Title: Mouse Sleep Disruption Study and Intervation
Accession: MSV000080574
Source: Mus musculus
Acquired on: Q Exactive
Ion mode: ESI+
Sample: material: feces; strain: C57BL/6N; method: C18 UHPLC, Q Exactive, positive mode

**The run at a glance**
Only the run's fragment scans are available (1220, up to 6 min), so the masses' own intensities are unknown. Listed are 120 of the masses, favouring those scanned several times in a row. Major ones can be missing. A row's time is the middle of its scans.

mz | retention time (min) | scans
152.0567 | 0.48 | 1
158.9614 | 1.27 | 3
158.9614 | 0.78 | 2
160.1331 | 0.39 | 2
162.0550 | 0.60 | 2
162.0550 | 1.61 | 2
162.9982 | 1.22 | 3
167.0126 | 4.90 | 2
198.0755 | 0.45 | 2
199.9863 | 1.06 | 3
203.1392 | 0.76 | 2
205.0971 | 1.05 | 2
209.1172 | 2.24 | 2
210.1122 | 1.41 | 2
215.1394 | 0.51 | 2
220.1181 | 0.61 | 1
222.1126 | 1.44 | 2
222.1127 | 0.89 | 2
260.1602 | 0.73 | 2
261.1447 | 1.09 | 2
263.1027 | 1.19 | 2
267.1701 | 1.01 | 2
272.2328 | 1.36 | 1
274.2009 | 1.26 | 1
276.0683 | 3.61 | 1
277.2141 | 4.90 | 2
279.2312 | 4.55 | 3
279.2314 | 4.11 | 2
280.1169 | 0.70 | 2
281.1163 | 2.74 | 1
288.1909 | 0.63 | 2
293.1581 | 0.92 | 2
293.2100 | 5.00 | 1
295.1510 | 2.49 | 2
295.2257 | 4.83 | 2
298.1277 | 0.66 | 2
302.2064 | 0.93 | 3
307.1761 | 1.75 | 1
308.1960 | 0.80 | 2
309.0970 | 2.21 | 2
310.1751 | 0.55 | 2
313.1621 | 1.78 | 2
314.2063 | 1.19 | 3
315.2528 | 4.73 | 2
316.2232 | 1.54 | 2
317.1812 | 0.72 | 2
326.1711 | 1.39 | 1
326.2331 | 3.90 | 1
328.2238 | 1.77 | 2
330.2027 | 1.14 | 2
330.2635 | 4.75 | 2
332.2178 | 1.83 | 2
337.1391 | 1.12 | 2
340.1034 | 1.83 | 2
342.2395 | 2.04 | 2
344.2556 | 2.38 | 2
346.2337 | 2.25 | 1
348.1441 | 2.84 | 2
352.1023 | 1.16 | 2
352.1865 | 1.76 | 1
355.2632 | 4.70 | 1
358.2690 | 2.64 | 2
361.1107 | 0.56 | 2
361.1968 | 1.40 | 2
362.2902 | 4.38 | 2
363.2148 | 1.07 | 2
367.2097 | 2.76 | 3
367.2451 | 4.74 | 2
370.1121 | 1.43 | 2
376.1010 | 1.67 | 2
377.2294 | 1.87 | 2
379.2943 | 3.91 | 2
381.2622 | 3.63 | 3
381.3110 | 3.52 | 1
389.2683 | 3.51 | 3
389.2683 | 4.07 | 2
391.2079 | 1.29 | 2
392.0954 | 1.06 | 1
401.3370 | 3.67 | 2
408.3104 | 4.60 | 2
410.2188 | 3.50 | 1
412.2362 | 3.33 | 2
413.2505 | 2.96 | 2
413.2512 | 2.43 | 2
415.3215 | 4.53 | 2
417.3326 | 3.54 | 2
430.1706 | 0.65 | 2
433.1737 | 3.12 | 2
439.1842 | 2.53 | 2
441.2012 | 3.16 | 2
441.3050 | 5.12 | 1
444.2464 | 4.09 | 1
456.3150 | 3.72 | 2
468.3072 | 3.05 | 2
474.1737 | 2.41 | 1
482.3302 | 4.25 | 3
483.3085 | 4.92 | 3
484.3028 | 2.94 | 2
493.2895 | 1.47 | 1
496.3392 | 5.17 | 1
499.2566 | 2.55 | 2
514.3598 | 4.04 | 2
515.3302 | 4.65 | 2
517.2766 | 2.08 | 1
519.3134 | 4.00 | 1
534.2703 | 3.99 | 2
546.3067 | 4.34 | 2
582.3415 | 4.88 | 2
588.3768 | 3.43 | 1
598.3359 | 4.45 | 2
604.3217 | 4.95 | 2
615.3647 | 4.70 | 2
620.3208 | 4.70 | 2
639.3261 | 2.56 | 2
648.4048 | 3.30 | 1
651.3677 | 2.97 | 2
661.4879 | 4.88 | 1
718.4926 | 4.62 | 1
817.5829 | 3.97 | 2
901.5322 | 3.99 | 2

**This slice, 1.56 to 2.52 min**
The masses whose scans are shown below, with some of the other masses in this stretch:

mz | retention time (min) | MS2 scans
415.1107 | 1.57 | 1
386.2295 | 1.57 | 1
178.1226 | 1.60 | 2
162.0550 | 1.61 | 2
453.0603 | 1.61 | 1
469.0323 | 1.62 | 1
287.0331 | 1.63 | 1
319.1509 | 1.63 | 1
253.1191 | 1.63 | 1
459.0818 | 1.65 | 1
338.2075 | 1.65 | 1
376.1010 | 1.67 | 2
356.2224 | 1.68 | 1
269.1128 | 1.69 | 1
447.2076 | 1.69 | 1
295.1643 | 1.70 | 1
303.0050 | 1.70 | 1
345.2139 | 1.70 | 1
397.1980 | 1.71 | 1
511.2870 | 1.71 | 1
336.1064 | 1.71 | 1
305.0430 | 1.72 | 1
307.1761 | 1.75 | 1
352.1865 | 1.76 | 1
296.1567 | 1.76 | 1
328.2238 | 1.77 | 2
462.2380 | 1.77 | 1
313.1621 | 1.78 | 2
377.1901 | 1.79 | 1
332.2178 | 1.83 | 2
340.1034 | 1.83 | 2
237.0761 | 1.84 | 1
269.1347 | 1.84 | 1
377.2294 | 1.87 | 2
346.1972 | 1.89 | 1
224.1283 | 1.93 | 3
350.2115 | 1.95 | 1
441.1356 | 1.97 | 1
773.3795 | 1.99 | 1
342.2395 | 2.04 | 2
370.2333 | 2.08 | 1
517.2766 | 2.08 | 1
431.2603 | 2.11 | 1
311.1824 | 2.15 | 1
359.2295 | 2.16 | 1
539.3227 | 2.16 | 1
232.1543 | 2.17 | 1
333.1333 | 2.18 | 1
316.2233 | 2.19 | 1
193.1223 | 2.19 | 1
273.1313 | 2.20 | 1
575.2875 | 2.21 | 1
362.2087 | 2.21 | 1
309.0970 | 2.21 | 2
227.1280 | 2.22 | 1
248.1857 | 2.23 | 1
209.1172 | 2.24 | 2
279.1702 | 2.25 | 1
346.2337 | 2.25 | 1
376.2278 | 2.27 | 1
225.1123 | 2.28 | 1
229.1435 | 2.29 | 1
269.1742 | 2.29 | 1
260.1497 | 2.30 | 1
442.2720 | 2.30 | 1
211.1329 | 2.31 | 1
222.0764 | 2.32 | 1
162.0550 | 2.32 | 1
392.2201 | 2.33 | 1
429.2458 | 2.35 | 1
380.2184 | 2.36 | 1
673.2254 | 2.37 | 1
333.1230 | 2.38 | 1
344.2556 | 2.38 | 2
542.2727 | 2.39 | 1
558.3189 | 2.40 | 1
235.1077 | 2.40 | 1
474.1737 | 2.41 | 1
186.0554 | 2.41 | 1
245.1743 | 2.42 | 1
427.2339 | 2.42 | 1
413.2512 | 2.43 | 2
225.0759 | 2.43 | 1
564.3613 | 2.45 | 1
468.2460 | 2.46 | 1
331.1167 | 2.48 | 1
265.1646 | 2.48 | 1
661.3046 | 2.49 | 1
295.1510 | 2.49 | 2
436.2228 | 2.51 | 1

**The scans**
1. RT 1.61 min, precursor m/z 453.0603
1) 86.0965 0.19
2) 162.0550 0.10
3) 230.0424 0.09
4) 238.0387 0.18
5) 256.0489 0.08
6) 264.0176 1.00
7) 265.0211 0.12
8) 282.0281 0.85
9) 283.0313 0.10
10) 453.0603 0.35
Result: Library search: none. Tentative formulas, best first: C18H17N2O10S+ 0.13. Small ions: 86.0965 C5H12N+. Commonly read as 86.0965 (leucine or isoleucine immonium), though other structures fit.

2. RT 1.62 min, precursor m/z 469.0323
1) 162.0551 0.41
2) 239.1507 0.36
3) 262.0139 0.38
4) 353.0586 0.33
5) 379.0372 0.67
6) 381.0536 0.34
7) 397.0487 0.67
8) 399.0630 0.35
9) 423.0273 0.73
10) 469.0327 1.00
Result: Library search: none. Tentative formulas, best first: C19H12F3N2O7S+ 0.17; C13H19N4O9P2S+ 0.11. Losses from the precursor: CH2O2 to 423.0273.

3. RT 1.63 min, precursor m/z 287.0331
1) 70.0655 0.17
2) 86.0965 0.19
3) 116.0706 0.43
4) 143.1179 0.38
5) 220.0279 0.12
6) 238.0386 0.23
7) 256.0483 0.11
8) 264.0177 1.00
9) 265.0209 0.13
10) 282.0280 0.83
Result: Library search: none. No formula scored well. Small ions: 86.0965 C5H12N+, 70.0655 C4H8N+. Commonly read as 86.0965 (leucine or isoleucine immonium), 70.0655 (proline immonium), though other structures fit.

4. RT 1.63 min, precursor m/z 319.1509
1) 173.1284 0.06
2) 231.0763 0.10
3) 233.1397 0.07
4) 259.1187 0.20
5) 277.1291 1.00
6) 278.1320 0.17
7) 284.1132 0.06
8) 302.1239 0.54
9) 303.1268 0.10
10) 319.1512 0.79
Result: Ion formula probably C14H19N6O3+.
Peaks: 319.1512: C14H19N6O3+ precursor | 302.1239: C14H16N5O3+ (loss of NH3) | 284.1132: C14H14N5O2+ (loss of H2O + NH3) | 277.1291: C13H17N4O3+ (loss of CH2N2) | 259.1187: C13H15N4O2+ (loss of CH4N2O) | 233.1397: C12H17N4O+ (loss of C2H2N2O2) | 231.0763: C12H11N2O3+ (loss of C2H8N4)

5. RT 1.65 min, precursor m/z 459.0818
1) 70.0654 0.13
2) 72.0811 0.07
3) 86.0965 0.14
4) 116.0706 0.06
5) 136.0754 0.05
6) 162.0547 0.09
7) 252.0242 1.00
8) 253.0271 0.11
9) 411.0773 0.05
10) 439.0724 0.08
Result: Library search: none. No formula scored well. Small ions: 116.0706 C5H10NO2+, 86.0965 C5H12N+, 72.0811 C4H10N+, 70.0654 C4H8N+.

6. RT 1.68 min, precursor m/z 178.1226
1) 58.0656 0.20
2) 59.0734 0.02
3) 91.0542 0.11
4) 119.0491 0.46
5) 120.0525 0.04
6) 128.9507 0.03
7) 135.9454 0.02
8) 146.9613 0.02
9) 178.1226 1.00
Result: [M]+ of C11H16NO, probably trimethyl(phenacyl)azanium, C[N+](C)(C)CC(=O)c1ccccc1. A better scan would help confirm this.
Peaks: 178.1226: C11H16NO+ precursor | 119.0491: C8H7O+ (loss of C3H9N) | 91.0542: C7H7+ (loss of C4H9NO) | 58.0656: C3H8N+ dimethyliminium
Possible structures for C11H16NO [M]+ (probability): trimethyl(phenacyl)azanium, C[N+](C)(C)CC(=O)c1ccccc1 0.72 | not listed 0.28

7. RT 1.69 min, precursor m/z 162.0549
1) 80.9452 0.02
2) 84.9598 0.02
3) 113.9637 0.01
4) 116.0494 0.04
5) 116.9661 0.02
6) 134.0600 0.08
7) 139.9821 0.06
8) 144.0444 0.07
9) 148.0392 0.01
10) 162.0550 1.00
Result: Likely formula C9H7NO2 ([M+H]+, ion C9H8NO2+).
Peaks: 162.0550: C9H8NO2+ precursor | 148.0392: C8H6NO2+ (loss of CH2) | 144.0444: C9H6NO+ (loss of H2O) | 134.0600: C8H8NO+ (loss of CO) | 116.0494: C8H6N+ (loss of CH2O2)
Possible structures for C9H7NO2 [M+H]+ (probability): 2,4-Quinolinediol, Oc1cc(O)c2ccccc2n1 0.13 | 2,3-dihydroisoquinoline-1,4-dione, O=C1CNC(=O)c2ccccc21 0.04 | quinoline-2,6-diol, Oc1ccc2nc(O)ccc2c1 0.03 | 1,2-dihydroisoquinoline-3,4-dione, O=C1NCc2ccccc2C1=O 0.03 | not listed 0.77

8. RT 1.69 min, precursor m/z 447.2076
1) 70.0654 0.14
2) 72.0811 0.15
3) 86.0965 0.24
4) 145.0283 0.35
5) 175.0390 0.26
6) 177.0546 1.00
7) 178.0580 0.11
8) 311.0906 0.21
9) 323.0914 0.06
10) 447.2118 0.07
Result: Likely formula C18H30N4O9 ([M+H]+, ion C18H31N4O9+). A better scan would help confirm this.
Peaks: 447.2118: C18H31N4O9+ precursor | 177.0546: C10H9O3+ | 175.0390: C10H7O3+ | 145.0283: C9H5O2+ | 86.0965: C5H12N+ | 72.0811: C4H10N+ | 70.0654: C4H8N+

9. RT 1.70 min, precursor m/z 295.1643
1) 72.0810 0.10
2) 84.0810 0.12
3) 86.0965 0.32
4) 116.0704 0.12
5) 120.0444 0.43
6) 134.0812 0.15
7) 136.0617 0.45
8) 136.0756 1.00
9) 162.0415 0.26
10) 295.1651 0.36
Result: Likely H-Tyr-Leu-OH, CC(C)CC(NC(=O)C(N)Cc1ccc(O)cc1)C(=O)O or a close isomer (C15H22N2O4, [M+H]+). Class: Carboxylic acids and derivatives.
Peaks: 295.1651: C15H23N2O4+ precursor | 162.0415: C8H6N2O2+• | 136.0756: C8H10NO+ | 134.0812: C5H12NO3+ | 120.0444: C7H6NO+ | 116.0704: C5H10NO2+ | 86.0965: C5H12N+ | 84.0810: C5H10N+ | 72.0810: C4H10N+

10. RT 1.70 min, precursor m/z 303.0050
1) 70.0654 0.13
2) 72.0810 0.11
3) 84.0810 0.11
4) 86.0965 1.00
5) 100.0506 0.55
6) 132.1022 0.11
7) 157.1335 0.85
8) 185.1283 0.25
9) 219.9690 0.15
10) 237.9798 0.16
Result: Likely iron adduct ion: FeC12H11N2O4+. A better scan would help confirm this.

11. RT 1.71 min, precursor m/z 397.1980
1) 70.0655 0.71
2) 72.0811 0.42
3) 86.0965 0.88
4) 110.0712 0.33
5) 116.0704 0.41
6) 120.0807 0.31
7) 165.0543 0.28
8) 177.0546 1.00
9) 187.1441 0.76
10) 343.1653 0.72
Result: Likely formula C19H28N2O7 ([M+H]+, ion C19H29N2O7+). A better scan would help confirm this.
Peaks: 343.1653: C19H23N2O4+ (loss of 3 H2O) | 187.1441: C9H19N2O2+ | 177.0546: C10H9O3+ | 165.0543: C9H9O3+ | 120.0807: C8H10N+ | 116.0704: C5H10NO2+ | 86.0965: C5H12N+ | 72.0811: C4H10N+ | 70.0655: C4H8N+

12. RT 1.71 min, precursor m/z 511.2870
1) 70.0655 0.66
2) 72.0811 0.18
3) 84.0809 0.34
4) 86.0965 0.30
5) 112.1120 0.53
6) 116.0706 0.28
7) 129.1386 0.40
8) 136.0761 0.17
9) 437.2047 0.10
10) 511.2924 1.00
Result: Likely formula C28H38N4O5 ([M+H]+, ion C28H39N4O5+). A better scan would help confirm this.
Peaks: 511.2924: C28H39N4O5+ precursor | 437.2047: C25H29N2O5+ (loss of C3H10N2) | 136.0761: C8H10NO+ | 129.1386: C7H17N2+ | 116.0706: C5H10NO2+ | 112.1120: C7H14N+ | 86.0965: C5H12N+ | 84.0809: C5H10N+ | 72.0811: C4H10N+ | 70.0655: C4H8N+
Possible structures for C28H38N4O5 [M+H]+ (probability): NCCCNCCCCNCCCN(C(=O)C=Cc1ccc(O)cc1)C(=O)C=Cc1ccc(O)c(O)c1 0.17 | O=C1CC(c2ccc(O)cc2)NCCCNCCCCN(C(=O)C=Cc2ccc(O)c(O)c2)CCCN1 (in silico) 0.04 | not listed 0.79

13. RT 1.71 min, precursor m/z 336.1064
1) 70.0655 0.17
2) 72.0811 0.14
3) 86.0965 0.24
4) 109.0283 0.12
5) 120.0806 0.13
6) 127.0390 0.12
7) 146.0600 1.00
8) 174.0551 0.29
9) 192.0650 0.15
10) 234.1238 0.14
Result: Ion formula probably C16H18NO7+.
Peaks: 234.1238: C14H18O3+• | 192.0650: C10H10NO3+ | 174.0551: C10H8NO2+ | 146.0600: C9H8NO+ | 127.0390: C6H7O3+ | 120.0806: C8H10N+ | 109.0283: C6H5O2+ | 86.0965: C5H12N+ | 72.0811: C4H10N+ | 70.0655: C4H8N+

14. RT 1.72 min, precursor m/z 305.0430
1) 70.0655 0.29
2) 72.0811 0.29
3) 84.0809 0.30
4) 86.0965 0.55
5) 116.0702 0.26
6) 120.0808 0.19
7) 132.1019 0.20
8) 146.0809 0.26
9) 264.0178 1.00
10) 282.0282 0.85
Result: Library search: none. No formula scored well. Small ions: 146.0809 C6H12NO3+, 120.0808 C8H10N+, 116.0702 C5H10NO2+, 86.0965 C5H12N+, 84.0809 C5H10N+, 72.0811 C4H10N+, 70.0655 C4H8N+. Commonly read as 120.0808 (phenylalanine immonium), 86.0965 (leucine or isoleucine immonium), 84.0809 (lysine or pipecolate immonium), though other structures fit.

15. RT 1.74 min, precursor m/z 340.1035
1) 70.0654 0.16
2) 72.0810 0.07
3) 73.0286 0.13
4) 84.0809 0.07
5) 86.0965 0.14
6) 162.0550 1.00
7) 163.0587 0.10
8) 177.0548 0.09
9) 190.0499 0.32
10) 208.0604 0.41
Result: Likely formula C15H17NO8 ([M+H]+, ion C15H18NO8+).
Peaks: 208.0604: C10H10NO4+ | 190.0499: C10H8NO3+ | 177.0548: C10H9O3+ | 162.0550: C9H8NO2+ | 86.0965: C5H12N+ | 84.0809: C5H10N+ | 73.0286: C3H5O2+ | 72.0810: C4H10N+ | 70.0654: C4H8N+

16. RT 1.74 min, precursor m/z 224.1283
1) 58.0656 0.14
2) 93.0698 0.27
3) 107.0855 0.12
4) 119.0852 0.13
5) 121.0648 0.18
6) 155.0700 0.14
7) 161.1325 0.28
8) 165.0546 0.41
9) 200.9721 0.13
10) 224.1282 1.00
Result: Composition C12H18NO3+; not identified further.
Peaks: 224.1282: C12H18NO3+ precursor | 165.0546: C9H9O3+ (loss of C3H9N) | 155.0700: C8H11O3+ (loss of C4H7N) | 121.0648: C8H9O+ | 119.0852: C9H11+ | 107.0855: C8H11+ | 93.0698: C7H9+ | 58.0656: C3H8N+

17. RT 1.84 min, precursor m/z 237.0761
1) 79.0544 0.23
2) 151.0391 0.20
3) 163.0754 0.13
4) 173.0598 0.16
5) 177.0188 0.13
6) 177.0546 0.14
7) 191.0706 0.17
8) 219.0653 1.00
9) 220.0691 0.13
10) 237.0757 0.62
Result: Likely formula C12H12O5 ([M+H]+, ion C12H13O5+).
Peaks: 237.0757: C12H13O5+ precursor | 219.0653: C12H11O4+ (loss of H2O) | 191.0706: C11H11O3+ (loss of CH2O2) | 177.0546: C10H9O3+ (loss of C2H4O2) | 177.0188: C9H5O4+ (loss of C3H8O) | 173.0598: C11H9O2+ (loss of CH2O2 + H2O) | 163.0754: C10H11O2+ (loss of C2H2O3) | 151.0391: C8H7O3+ (loss of C4H6O2) | 79.0544: C6H7+

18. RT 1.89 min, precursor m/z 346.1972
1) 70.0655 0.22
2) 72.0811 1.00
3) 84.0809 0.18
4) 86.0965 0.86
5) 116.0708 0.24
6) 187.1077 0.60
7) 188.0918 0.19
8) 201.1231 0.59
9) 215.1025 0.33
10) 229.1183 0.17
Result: Likely formula C15H27N3O6 ([M+H]+, ion C15H28N3O6+).
Peaks: 229.1183: C10H17N2O4+ | 215.1025: C9H15N2O4+ | 201.1231: C9H17N2O3+ | 188.0918: C8H14NO4+ | 187.1077: C8H15N2O3+ | 116.0708: C5H10NO2+ | 86.0965: C5H12N+ | 84.0809: C5H10N+ | 72.0811: C4H10N+ | 70.0655: C4H8N+
Possible structures for C15H27N3O6 [M+H]+ (probability): Val-Asp-Ile, CCC(C)C(NC(=O)C(CC(=O)O)NC(=O)C(N)C(C)C)C(=O)O 0.09 | Val-Asp-Leu, CC(C)CC(NC(=O)C(CC(=O)O)NC(=O)C(N)C(C)C)C(=O)O 0.07 | not listed 0.84

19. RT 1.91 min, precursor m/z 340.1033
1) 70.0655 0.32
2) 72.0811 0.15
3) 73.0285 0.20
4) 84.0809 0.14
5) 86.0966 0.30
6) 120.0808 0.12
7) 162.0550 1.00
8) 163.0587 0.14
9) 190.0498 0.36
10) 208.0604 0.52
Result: Likely formula C15H17NO8 ([M+H]+, ion C15H18NO8+).
Peaks: 208.0604: C10H10NO4+ | 190.0498: C10H8NO3+ | 162.0550: C9H8NO2+ | 120.0808: C8H10N+ | 86.0966: C5H12N+ | 84.0809: C5H10N+ | 73.0285: C3H5O2+ | 72.0811: C4H10N+ | 70.0655: C4H8N+

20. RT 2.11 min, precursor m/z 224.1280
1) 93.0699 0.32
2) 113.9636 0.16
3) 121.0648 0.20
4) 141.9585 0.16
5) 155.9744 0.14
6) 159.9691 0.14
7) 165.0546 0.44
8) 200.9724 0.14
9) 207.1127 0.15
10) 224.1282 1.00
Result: Composition C12H18NO3+; not identified further.
Peaks: 224.1282: C12H18NO3+ precursor | 165.0546: C9H9O3+ (loss of C3H9N) | 121.0648: C8H9O+ | 93.0699: C7H9+

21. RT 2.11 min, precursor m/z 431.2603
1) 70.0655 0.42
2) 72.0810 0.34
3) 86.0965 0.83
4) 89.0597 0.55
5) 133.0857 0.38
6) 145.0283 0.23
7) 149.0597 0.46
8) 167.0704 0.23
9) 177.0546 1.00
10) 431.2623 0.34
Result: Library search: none. No formula scored well. Small ions: 89.0597 C4H9O2+, 86.0965 C5H12N+, 72.0810 C4H10N+, 70.0655 C4H8N+. Commonly read as 89.0597 (polyethylene glycol unit), 86.0965 (leucine or isoleucine immonium), 70.0655 (proline immonium), though other structures fit.

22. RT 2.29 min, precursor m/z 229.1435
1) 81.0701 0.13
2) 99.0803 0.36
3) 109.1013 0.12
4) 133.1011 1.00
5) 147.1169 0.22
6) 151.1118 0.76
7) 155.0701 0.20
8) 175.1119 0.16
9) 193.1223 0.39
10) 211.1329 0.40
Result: Likely formula C12H20O4 ([M+H]+, ion C12H21O4+).
Peaks: 211.1329: C12H19O3+ (loss of H2O) | 193.1223: C12H17O2+ (loss of 2 H2O) | 175.1119: C12H15O+ (loss of 3 H2O) | 155.0701: C8H11O3+ (loss of C4H10O) | 151.1118: C10H15O+ (loss of C2H6O3) | 147.1169: C11H15+ | 133.1011: C10H13+ | 109.1013: C8H13+ | 99.0803: C6H11O+ | 81.0701: C6H9+
Possible structures for C12H20O4 [M+H]+ (probability): 11-hydroxy-9,10-dihydrojasmonic acid, CC(O)CCCC1C(=O)CCC1CC(=O)O 0.09 | 12-hydroxy-9,10-dihydrojasmonic acid, O=C(O)CC1CCC(=O)C1CCCCCO 0.06 | CCC(O)CCC1C(=O)CCC1CC(=O)O (in silico) 0.03 | not listed 0.82

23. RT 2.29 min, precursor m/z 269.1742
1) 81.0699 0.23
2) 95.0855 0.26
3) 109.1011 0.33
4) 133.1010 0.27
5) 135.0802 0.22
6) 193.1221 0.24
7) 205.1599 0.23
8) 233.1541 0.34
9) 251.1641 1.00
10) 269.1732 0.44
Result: The ion is best explained as C15H25O4+.
Peaks: 269.1732: C15H25O4+ precursor | 251.1641: C15H23O3+ (loss of H2O) | 233.1541: C15H21O2+ (loss of 2 H2O) | 205.1599: C14H21O+ (loss of CH2O2 + H2O) | 193.1221: C12H17O2+ (loss of C3H8O2) | 135.0802: C9H11O+ | 133.1010: C10H13+ | 109.1011: C8H13+ | 95.0855: C7H11+ | 81.0699: C6H9+

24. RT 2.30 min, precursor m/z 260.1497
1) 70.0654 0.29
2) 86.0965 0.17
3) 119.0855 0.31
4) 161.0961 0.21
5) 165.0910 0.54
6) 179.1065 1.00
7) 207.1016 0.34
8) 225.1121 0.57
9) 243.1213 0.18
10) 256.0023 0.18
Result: Composition C12H22NO5+; not identified further.
Peaks: 243.1213: C12H19O5+ (loss of NH3) | 225.1121: C12H17O4+ (loss of H2O + NH3) | 207.1016: C12H15O3+ (loss of 2 H2O + NH3) | 179.1065: C11H15O2+ | 165.0910: C10H13O2+ | 161.0961: C11H13O+ | 119.0855: C9H11+

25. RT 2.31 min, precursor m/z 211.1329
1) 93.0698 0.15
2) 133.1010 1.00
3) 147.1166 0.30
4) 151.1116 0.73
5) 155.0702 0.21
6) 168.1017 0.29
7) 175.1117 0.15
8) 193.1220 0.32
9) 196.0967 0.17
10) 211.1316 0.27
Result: Appears at about the same time as scan 22, and the two masses fit one molecule, C12H20O4, as [M+H]+ there and [M+H-H2O]+ here. That would make the ion C12H19O3+.
Peaks: 211.1316: C12H19O3+ precursor | 193.1220: C12H17O2+ (loss of H2O) | 175.1117: C12H15O+ (loss of 2 H2O) | 155.0702: C8H11O3+ (loss of C4H8) | 151.1116: C10H15O+ (loss of C2H4O2) | 147.1166: C11H15+ (loss of CH2O2 + H2O) | 133.1010: C10H13+ (loss of C2H6O3) | 93.0698: C7H9+

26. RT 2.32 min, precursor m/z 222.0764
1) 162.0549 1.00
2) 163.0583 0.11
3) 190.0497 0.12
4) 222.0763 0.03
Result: Likely formula C11H11NO4 ([M+H]+, ion C11H12NO4+).
Peaks: 222.0763: C11H12NO4+ precursor | 190.0497: C10H8NO3+ (loss of CH4O) | 162.0549: C9H8NO2+ (loss of C2H4O2)
Possible structures for C11H11NO4 [M+H]+ (probability): Methyl 5-hydroxyoxindole-3-acetate, COC(=O)CC1C(=O)Nc2ccc(O)cc21 0.12 | not listed 0.88

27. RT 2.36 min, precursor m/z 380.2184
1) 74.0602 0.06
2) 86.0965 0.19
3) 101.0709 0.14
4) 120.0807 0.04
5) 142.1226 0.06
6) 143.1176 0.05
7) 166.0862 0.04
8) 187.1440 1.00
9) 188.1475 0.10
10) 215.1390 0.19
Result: Likely formula C19H29N3O5 ([M+H]+, ion C19H30N3O5+). Class: Polypeptides.
Peaks: 215.1390: C10H19N2O3+ | 187.1440: C9H19N2O2+ | 143.1176: C7H15N2O+ | 142.1226: C8H16NO+ | 101.0709: C4H9N2O+ | 86.0965: C5H12N+ | 74.0602: C3H8NO+
Possible structures for C19H29N3O5 [M+H]+ (probability): Thr-Ile-Phe, CCC(C)C(NC(=O)C(N)C(C)O)C(=O)NC(Cc1ccccc1)C(=O)O 0.44 | Thr-Leu-Phe, CC(C)CC(NC(=O)C(N)C(C)O)C(=O)NC(Cc1ccccc1)C(=O)O 0.07 | not listed 0.49

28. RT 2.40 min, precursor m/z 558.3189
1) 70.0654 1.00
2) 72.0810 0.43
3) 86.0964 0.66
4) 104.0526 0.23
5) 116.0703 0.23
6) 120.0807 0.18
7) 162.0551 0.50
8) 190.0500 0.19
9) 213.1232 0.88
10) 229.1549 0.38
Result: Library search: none. No formula scored well. Small ions: 120.0807 C8H10N+, 116.0703 C5H10NO2+, 86.0964 C5H12N+, 72.0810 C4H10N+, 70.0654 C4H8N+. Commonly read as 120.0807 (phenylalanine immonium), 86.0964 (leucine or isoleucine immonium), 70.0654 (proline immonium), though other structures fit.

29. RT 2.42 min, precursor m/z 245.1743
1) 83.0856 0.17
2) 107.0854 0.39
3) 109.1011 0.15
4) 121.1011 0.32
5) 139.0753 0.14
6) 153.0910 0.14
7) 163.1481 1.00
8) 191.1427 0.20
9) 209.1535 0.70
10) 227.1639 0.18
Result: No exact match. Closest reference: 3-hydroxylauric acid, CCCCCCCCCC(O)CC(=O)O ([M+H]+ 217.1798), shifted by +27.9949 (+CO). Likely C13H24O4, observed as [M+H]+. The link is tentative.
Peaks: 227.1639: C13H23O3+ (loss of H2O) | 209.1535: C13H21O2+ (loss of 2 H2O) | 191.1427: C13H19O+ (loss of 3 H2O) | 163.1481: C12H19+ | 121.1011: C9H13+ | 109.1011: C8H13+ | 107.0854: C8H11+ | 83.0856: C6H11+

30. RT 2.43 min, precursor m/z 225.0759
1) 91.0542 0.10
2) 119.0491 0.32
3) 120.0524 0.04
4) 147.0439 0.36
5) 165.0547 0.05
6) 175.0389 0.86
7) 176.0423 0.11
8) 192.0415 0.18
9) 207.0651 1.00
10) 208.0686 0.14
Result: Putatively Sinapic acid (C11H12O5, [M+H]+): COc1cc(C=CC(=O)O)cc(OC)c1O.
Peaks: 207.0651: C11H11O4+ (loss of H2O) | 192.0415: C10H8O4+• | 175.0389: C10H7O3+ | 165.0547: C9H9O3+ (loss of C2H4O2) | 147.0439: C9H7O2+ coumaroyl acylium | 119.0491: C8H7O+ | 91.0542: C7H7+ benzyl/tropylium

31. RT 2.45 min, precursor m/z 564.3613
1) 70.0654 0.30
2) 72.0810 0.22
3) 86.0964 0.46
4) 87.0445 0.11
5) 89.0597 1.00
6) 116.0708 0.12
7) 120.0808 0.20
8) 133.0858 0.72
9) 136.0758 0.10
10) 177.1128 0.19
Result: Composition C24H54NO13+; not identified further. Class: Organooxygen compounds.
Peaks: 177.1128: C8H17O4+ | 133.0858: C6H13O3+ | 89.0597: C4H9O2+ | 87.0445: C4H7O2+

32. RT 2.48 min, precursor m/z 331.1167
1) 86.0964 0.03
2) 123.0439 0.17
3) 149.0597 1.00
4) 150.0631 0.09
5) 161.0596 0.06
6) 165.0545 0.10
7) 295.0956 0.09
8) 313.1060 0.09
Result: Likely formula C18H18O6 ([M+H]+, ion C18H19O6+). Class: Furanoid lignans.
Peaks: 313.1060: C18H17O5+ (loss of H2O) | 295.0956: C18H15O4+ (loss of 2 H2O) | 165.0545: C9H9O3+ | 161.0596: C10H9O2+ | 149.0597: C9H9O2+ | 123.0439: C7H7O2+
Possible structures for C18H18O6 [M+H]+ (probability): 3,4-bis[(3,4-dihydroxyphenyl)methyl]oxolan-2-one, O=C1OCC(Cc2ccc(O)c(O)c2)C1Cc1ccc(O)c(O)c1 0.13 | O=C1OCC(Cc2cc(O)cc(O)c2)C1Cc1cc(O)cc(O)c1 (in silico) 0.06 | not listed 0.81

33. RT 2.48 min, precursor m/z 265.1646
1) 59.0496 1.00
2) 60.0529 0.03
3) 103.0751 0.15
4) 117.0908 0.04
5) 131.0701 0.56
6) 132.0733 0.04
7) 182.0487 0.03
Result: Likely formula C12H24O6 ([M+H]+, ion C12H25O6+).
Peaks: 131.0701: C6H11O3+ | 117.0908: C6H13O2+ | 103.0751: C5H11O2+ | 59.0496: C3H7O+
Possible structures for C12H24O6 [M+H]+ (probability): CC(O)COC(C)COC(C)COC(C)C(=O)O (in silico) 0.16 | 2-[2-(2-hydroxypropoxy)propoxy]propyl 2-hydroxypropanoate, CC(O)COC(C)COC(C)COC(=O)C(C)O 0.11 | CC(CO)OCC(C)OCC(C)OCC(O)C=O 0.03 | not listed 0.70

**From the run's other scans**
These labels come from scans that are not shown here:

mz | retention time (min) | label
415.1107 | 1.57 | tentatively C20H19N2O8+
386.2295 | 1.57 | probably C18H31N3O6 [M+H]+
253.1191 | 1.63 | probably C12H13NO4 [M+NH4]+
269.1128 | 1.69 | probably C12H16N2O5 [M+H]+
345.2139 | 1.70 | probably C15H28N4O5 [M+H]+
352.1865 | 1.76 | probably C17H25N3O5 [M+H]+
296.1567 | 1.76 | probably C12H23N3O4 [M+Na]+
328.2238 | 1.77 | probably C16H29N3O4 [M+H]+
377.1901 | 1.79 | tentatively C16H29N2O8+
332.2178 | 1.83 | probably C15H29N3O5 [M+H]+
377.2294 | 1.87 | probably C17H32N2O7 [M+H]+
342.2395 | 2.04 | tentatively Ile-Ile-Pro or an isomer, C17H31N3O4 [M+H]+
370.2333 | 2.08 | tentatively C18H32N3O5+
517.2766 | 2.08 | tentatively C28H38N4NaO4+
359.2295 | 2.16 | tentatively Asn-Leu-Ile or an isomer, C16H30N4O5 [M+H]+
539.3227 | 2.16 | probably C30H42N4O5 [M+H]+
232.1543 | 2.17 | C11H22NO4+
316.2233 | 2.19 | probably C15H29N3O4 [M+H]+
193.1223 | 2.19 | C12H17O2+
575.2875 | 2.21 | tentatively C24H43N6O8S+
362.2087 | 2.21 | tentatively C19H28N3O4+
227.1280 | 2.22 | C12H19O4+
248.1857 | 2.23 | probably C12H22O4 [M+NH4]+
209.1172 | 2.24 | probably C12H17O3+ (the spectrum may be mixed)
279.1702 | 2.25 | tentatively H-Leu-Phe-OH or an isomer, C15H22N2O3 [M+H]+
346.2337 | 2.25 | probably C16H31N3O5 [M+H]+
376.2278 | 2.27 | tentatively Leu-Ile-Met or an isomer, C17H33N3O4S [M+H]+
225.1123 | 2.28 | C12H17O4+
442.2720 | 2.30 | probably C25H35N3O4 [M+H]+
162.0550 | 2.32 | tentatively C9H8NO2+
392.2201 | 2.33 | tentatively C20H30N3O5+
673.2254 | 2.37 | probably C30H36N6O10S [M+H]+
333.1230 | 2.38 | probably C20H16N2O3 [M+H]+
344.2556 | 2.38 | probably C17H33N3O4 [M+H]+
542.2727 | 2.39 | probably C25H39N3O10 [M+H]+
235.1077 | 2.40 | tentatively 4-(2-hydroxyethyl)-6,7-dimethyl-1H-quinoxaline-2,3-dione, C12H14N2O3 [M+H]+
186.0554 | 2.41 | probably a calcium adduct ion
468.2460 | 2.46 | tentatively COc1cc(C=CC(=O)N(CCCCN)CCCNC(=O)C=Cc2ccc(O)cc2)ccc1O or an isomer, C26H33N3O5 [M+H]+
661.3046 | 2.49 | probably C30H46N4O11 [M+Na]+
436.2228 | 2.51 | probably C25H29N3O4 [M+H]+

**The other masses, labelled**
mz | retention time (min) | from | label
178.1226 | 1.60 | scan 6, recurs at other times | likely trimethyl(phenacyl)azanium, C11H16NO [M]+ (perhaps background, or a peak's tail)
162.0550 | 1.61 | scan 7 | probably C9H7NO2 [M+H]+
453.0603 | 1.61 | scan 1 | unknown
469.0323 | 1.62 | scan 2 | unknown
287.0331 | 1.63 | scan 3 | unknown
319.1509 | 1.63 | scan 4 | tentatively C14H19N6O3+
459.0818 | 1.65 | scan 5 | unknown
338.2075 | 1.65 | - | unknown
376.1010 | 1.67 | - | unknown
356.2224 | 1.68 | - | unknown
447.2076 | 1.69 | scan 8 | probably C18H30N4O9 [M+H]+
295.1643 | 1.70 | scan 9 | likely H-Tyr-Leu-OH or an isomer, C15H22N2O4 [M+H]+
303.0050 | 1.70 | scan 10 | probably an iron adduct ion
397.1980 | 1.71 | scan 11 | probably C19H28N2O7 [M+H]+
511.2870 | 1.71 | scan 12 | probably C28H38N4O5 [M+H]+
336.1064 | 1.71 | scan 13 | tentatively C16H18NO7+
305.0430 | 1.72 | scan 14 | unknown
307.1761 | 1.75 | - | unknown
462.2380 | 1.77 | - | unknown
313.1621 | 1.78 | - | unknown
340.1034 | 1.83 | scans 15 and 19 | probably C15H17NO8 [M+H]+
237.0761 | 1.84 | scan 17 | probably C12H12O5 [M+H]+
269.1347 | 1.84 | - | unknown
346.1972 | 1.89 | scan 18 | probably C15H27N3O6 [M+H]+
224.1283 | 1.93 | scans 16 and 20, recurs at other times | C12H18NO3+ (perhaps background, or a peak's tail)
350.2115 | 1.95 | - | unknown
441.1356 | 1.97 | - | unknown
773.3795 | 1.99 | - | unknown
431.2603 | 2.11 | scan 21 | unknown
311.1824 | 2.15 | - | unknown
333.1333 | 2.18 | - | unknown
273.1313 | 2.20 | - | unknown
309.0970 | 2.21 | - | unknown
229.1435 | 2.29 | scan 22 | probably C12H20O4 [M+H]+
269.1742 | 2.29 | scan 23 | C15H25O4+
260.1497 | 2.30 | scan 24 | C12H22NO5+
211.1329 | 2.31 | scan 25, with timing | probably [M+H-H2O]+ of the molecule that gives 229.1435 (C12H20O4)
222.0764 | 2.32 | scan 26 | probably C11H11NO4 [M+H]+
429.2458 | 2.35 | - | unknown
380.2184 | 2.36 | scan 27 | probably C19H29N3O5 [M+H]+
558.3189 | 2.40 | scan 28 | unknown
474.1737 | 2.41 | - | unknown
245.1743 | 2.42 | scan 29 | probably C13H24O4 [M+H]+
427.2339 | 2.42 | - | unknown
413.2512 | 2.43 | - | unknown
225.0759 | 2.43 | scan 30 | putatively Sinapic acid, C11H12O5 [M+H]+
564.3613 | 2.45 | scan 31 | C24H54NO13+
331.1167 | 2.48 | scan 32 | probably C18H18O6 [M+H]+
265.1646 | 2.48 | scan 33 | probably C12H24O6 [M+H]+
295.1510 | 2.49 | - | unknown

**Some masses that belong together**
- At 2.29 min, 2 masses probably come from one molecule, C12H20O4: 229.1435 [M+H]+ and 211.1329 [M+H-H2O]+.